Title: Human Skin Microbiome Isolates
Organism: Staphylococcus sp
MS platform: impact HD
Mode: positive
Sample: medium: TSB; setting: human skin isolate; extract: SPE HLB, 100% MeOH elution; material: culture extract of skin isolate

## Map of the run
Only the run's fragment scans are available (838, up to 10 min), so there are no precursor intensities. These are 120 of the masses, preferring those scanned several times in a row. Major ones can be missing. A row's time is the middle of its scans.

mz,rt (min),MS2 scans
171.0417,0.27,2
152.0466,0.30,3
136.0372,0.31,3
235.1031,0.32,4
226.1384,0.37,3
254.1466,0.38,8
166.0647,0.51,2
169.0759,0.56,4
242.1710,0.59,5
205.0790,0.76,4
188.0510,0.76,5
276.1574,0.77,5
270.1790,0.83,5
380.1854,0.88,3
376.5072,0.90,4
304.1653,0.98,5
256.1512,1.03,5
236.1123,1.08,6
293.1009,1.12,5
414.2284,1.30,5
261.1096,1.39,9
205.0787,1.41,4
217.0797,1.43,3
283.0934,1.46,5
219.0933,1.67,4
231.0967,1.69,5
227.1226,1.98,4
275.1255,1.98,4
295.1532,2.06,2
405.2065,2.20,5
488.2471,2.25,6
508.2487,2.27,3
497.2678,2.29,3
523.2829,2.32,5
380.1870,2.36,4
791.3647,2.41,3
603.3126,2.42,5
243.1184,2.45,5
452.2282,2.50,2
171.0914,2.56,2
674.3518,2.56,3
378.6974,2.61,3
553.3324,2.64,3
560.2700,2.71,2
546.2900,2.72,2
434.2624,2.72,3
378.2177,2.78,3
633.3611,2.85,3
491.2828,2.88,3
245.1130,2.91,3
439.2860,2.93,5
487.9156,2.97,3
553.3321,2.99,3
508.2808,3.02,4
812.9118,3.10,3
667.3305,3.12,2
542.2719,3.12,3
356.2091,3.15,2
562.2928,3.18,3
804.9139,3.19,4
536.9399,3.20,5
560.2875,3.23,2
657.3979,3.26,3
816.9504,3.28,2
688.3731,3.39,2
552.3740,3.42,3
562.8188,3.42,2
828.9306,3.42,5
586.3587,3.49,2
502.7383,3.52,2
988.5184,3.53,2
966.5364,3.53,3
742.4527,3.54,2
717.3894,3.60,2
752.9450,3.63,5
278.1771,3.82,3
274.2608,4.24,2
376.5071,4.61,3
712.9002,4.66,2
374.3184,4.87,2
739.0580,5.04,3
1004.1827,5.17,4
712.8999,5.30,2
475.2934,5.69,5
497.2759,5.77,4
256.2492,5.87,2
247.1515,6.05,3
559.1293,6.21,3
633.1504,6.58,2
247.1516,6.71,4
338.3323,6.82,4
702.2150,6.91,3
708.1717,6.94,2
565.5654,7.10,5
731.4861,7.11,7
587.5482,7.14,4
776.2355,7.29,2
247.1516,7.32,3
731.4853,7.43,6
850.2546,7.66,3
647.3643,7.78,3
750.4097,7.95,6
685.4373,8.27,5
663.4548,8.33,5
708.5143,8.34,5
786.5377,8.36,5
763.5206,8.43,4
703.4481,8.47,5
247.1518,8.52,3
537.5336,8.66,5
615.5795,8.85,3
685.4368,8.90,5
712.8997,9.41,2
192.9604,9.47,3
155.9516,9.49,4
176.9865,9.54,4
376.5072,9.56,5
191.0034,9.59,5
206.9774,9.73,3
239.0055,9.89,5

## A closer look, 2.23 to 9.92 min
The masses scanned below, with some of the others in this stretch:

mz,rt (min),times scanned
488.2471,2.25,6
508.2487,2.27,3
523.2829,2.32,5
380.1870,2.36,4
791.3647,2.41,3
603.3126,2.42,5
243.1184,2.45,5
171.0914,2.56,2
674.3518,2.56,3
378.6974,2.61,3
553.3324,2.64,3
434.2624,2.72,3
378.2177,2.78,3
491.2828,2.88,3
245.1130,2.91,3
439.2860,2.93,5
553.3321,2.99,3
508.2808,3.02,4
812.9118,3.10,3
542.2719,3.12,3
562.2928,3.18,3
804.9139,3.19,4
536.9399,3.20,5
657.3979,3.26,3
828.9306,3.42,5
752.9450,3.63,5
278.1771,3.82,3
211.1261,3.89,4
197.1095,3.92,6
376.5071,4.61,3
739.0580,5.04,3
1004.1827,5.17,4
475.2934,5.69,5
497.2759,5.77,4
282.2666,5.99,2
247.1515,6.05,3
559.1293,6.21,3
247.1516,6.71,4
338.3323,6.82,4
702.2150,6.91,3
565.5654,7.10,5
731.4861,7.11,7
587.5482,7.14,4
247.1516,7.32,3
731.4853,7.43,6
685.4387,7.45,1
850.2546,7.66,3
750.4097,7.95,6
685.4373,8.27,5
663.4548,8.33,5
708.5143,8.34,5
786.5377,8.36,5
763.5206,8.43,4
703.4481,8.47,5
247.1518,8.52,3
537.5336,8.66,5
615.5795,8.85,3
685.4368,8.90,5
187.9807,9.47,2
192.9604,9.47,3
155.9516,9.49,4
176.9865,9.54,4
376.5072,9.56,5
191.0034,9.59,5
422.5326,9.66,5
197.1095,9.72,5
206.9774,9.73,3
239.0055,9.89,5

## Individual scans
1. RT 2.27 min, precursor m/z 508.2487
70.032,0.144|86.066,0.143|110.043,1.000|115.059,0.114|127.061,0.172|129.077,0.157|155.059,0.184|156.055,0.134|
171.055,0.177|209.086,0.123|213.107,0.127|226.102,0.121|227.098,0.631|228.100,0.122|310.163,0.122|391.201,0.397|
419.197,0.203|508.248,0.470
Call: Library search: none. Formula: undetermined. Fragments with one fitting formula: 156.055 C9H6N3+.

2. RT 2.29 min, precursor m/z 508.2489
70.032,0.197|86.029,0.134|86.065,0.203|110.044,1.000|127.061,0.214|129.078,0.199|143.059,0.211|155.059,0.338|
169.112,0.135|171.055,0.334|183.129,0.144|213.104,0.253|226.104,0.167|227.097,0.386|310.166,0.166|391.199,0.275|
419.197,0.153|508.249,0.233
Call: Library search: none. Formula: undetermined.

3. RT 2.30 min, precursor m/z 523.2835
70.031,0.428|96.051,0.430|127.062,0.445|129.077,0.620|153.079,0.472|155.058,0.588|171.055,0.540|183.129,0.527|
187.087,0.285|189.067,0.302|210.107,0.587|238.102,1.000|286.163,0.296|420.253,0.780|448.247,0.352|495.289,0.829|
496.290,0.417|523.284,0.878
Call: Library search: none. Formula: undetermined. Neutral losses: CO to 495.289.

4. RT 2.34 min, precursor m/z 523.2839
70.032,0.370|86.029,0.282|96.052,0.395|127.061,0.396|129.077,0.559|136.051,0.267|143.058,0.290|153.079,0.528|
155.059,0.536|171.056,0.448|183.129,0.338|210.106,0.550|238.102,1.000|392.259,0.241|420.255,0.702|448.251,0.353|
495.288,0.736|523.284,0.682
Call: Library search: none. Formula: undetermined. Neutral losses: CO to 495.288, C2H5NO2 to 448.251.

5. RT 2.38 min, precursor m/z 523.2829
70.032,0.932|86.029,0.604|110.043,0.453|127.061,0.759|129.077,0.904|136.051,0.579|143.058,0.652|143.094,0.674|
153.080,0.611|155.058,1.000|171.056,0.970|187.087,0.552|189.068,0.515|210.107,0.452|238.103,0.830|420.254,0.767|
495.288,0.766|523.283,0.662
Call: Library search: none. Formula: undetermined. Neutral losses: CO to 495.288.

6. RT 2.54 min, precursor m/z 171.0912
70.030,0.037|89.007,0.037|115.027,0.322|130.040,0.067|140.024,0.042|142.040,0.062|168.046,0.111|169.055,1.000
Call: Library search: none. Formula: undetermined. Neutral losses: C4H8 to 115.027.

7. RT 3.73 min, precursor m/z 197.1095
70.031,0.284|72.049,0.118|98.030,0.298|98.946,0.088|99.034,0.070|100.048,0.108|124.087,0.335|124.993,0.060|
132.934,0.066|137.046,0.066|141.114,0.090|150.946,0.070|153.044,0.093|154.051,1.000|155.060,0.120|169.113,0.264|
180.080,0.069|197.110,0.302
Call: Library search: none. Formula: undetermined.

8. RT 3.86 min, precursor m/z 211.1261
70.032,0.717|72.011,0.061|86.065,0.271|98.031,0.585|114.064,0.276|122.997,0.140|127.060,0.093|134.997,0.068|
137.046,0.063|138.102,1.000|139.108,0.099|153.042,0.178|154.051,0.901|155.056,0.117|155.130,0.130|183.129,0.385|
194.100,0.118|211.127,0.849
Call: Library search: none. Formula: undetermined. Neutral losses: NH3 to 194.100.

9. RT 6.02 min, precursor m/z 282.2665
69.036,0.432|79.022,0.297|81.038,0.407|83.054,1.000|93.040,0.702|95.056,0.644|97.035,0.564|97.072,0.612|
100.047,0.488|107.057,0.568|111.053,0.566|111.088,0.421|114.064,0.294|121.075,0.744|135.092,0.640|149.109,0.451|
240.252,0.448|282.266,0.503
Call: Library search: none. Formula: undetermined.

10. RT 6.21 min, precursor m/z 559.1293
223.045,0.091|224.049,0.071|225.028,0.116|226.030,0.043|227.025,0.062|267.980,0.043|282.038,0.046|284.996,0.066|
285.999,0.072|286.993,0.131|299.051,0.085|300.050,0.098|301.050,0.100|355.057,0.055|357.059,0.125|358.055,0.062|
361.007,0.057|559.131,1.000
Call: Ion formula probably C26H25ClN6NaO3S+. A better scan would help confirm this.
Peak assignments: 285.999: C11H6ClN3NaO3+; 357.059: C22H13O3S+; 559.131: precursor
Ranked candidates for C26H25ClN6O3S [M+Na]+: N#CCCN(C1CCCC1)S(=O)(=O)c1ccc(Nc2ncc3c(n2)-c2ccc(Cl)cc2NC(=O)C3)cc1, p=8%; [C-]#[N+]CCN(C1CCCC1)S(=O)(=O)c1ccc(Nc2ncc3c(n2)-c2ccc(Cl)cc2NC(=O)C3)cc1, p=3%; other, p=89%

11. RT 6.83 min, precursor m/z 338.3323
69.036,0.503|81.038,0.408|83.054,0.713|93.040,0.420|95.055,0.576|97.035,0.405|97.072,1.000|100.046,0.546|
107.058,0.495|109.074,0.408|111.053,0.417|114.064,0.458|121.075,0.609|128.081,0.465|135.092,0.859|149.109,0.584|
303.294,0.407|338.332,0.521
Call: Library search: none. Formula: undetermined. Neutral losses: H2O + NH3 to 303.294. Fragments with one fitting formula: 135.092 C8H11N2+.

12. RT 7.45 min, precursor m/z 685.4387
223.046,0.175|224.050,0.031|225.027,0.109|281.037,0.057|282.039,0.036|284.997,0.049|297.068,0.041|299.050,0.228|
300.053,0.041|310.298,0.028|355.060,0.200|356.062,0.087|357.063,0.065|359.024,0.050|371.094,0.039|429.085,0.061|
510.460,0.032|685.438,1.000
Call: Ion formula probably C42H63NaO4P+. Another ion of the same compound would help confirm this.

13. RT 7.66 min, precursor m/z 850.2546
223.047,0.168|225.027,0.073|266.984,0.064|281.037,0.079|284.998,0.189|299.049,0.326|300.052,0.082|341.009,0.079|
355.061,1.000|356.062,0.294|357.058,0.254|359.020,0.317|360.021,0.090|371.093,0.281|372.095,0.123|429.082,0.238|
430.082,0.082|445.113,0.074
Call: Ion formula probably C42H44NO18+. Another ion of the same compound would help confirm this.
Peak assignments: 223.047: C10H9NO5+•; 429.082: C21H17O10+; 430.082: C13H20NO15+; 445.113: C22H21O10+

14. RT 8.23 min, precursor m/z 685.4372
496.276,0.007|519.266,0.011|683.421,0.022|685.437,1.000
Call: Ion formula C42H63NaO4P+; adduct and structure open. Another ion of the same compound would help confirm this.

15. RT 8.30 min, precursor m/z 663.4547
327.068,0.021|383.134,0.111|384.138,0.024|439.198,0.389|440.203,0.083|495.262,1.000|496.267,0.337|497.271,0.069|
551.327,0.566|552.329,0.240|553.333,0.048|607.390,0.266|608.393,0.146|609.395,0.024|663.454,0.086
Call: Ion formula C42H64O4P+; adduct and structure open. A better scan would help confirm this.

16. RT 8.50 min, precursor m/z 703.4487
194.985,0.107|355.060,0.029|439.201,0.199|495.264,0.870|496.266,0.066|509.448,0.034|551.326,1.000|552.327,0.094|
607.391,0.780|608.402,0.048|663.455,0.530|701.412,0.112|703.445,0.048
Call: Ion formula probably C42H65NaO5P+.
Peak assignments: 439.201: C24H33NaO4P+; 495.264: C28H41NaO4P+; 551.326: C32H49NaO4P+; 663.455: C42H64O4P+ (loss of HNaO); 703.445: precursor

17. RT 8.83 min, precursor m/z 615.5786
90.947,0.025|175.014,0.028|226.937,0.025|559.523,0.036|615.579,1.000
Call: Likely inorganic or metal-containing ion.

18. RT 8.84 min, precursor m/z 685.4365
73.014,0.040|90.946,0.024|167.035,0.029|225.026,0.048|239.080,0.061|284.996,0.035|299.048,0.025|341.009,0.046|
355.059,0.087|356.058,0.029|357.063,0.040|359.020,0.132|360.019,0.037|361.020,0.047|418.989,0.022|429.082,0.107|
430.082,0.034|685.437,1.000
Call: Ion formula probably C42H63NaO4P+. Another ion of the same compound would help confirm this.

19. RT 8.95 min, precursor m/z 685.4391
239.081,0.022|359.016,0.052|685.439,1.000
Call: Ion formula probably C42H63NaO4P+. Another ion of the same compound would help confirm this.

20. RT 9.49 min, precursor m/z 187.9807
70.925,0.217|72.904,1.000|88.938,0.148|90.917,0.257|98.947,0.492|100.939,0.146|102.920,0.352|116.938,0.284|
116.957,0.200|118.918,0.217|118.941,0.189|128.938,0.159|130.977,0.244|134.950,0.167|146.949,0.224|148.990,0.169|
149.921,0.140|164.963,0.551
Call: Likely inorganic or metal-containing ion.

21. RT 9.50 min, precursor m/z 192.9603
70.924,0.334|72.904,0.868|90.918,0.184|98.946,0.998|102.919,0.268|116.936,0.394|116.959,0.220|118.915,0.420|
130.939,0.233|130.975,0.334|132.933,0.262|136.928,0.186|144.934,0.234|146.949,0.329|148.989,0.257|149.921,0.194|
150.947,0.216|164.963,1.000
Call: Likely inorganic or metal-containing ion.

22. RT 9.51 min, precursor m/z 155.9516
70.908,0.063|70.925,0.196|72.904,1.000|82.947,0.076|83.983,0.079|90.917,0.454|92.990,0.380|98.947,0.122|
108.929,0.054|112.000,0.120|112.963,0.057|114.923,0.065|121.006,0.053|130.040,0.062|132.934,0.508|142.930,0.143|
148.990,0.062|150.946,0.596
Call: Likely inorganic or metal-containing ion.

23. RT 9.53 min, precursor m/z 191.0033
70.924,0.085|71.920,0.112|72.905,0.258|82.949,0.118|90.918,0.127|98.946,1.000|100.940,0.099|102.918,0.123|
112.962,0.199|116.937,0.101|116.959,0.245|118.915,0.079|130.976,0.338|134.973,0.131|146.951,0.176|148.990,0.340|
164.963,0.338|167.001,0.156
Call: Likely inorganic or metal-containing ion.

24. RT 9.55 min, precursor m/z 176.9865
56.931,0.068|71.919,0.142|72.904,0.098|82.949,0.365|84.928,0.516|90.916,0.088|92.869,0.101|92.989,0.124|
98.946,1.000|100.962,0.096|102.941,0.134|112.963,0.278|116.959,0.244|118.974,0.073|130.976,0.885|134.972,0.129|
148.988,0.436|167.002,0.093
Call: Likely inorganic or metal-containing ion.

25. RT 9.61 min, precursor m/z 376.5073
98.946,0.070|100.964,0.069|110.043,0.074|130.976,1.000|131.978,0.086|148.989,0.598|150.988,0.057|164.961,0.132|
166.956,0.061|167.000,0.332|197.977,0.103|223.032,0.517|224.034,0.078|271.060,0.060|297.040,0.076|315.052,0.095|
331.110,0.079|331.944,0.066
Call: Likely inorganic or metal-containing ion. A better scan would help confirm this.

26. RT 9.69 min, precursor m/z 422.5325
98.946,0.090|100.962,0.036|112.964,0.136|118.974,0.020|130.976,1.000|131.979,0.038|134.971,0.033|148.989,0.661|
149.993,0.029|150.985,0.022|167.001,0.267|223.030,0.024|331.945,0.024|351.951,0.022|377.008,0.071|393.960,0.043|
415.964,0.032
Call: Likely inorganic or metal-containing ion.

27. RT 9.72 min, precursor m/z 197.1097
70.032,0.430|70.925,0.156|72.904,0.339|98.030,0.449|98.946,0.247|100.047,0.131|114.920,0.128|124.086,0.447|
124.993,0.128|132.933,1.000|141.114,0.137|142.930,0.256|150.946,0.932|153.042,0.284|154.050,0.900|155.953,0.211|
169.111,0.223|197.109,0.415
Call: Likely inorganic or metal-containing ion. A better scan would help confirm this.

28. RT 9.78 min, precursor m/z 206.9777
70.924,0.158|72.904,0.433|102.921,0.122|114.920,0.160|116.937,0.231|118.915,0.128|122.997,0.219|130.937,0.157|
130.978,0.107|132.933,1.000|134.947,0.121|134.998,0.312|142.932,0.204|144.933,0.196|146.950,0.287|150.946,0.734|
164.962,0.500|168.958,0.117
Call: Likely inorganic or metal-containing ion.

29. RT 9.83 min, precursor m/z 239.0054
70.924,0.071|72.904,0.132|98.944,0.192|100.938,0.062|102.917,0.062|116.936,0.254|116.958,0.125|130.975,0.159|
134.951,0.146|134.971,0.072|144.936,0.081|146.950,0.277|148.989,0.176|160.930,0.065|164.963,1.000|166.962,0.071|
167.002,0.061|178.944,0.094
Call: Likely inorganic or metal-containing ion.

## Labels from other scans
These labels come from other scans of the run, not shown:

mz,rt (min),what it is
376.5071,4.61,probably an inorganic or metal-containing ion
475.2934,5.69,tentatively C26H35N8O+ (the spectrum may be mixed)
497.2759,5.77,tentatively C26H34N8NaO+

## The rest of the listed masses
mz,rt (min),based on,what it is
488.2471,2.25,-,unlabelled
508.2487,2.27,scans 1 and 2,unlabelled
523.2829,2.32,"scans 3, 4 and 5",unlabelled
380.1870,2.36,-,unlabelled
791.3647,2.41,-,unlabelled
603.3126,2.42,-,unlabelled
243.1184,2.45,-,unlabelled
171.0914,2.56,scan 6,unlabelled
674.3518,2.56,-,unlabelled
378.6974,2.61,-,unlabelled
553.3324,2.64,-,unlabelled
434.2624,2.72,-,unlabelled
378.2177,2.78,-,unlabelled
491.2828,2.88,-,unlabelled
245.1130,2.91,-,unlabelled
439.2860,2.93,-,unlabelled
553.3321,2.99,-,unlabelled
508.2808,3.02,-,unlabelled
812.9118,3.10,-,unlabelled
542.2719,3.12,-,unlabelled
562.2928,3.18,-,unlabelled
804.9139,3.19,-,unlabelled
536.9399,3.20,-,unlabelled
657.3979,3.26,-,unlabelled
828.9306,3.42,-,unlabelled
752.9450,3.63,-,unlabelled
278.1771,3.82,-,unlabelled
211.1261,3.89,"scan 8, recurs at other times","unlabelled (perhaps background, or a peak's tail)"
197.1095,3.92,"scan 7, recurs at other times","unlabelled (perhaps background, or a peak's tail)"
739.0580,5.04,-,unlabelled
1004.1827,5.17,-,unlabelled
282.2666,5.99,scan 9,unlabelled
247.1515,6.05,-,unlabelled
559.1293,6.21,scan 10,tentatively C26H25ClN6NaO3S+
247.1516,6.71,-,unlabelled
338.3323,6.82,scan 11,unlabelled
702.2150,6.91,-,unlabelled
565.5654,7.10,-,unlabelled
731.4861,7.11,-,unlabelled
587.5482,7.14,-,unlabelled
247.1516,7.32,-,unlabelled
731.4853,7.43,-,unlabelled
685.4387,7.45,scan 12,tentatively C42H63NaO4P+
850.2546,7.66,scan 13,tentatively C42H44NO18+
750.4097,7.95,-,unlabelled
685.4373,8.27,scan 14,probably C42H63NaO4P+
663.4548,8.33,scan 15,probably C42H64O4P+
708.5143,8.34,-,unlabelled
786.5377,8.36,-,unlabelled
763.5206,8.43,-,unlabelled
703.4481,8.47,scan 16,tentatively C42H65NaO5P+
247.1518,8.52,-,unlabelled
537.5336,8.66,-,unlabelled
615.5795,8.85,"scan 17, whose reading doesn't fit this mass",unlabelled
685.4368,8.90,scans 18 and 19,tentatively C42H63NaO4P+
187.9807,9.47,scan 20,probably an inorganic or metal-containing ion
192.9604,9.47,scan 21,probably an inorganic or metal-containing ion
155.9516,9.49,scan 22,probably an inorganic or metal-containing ion
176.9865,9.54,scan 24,probably an inorganic or metal-containing ion
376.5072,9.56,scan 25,probably an inorganic or metal-containing ion
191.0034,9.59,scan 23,probably an inorganic or metal-containing ion
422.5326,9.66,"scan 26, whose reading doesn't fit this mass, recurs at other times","unlabelled (perhaps background, or a peak's tail)"
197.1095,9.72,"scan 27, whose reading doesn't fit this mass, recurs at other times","unlabelled (perhaps background, or a peak's tail)"
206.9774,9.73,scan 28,probably an inorganic or metal-containing ion
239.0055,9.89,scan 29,probably an inorganic or metal-containing ion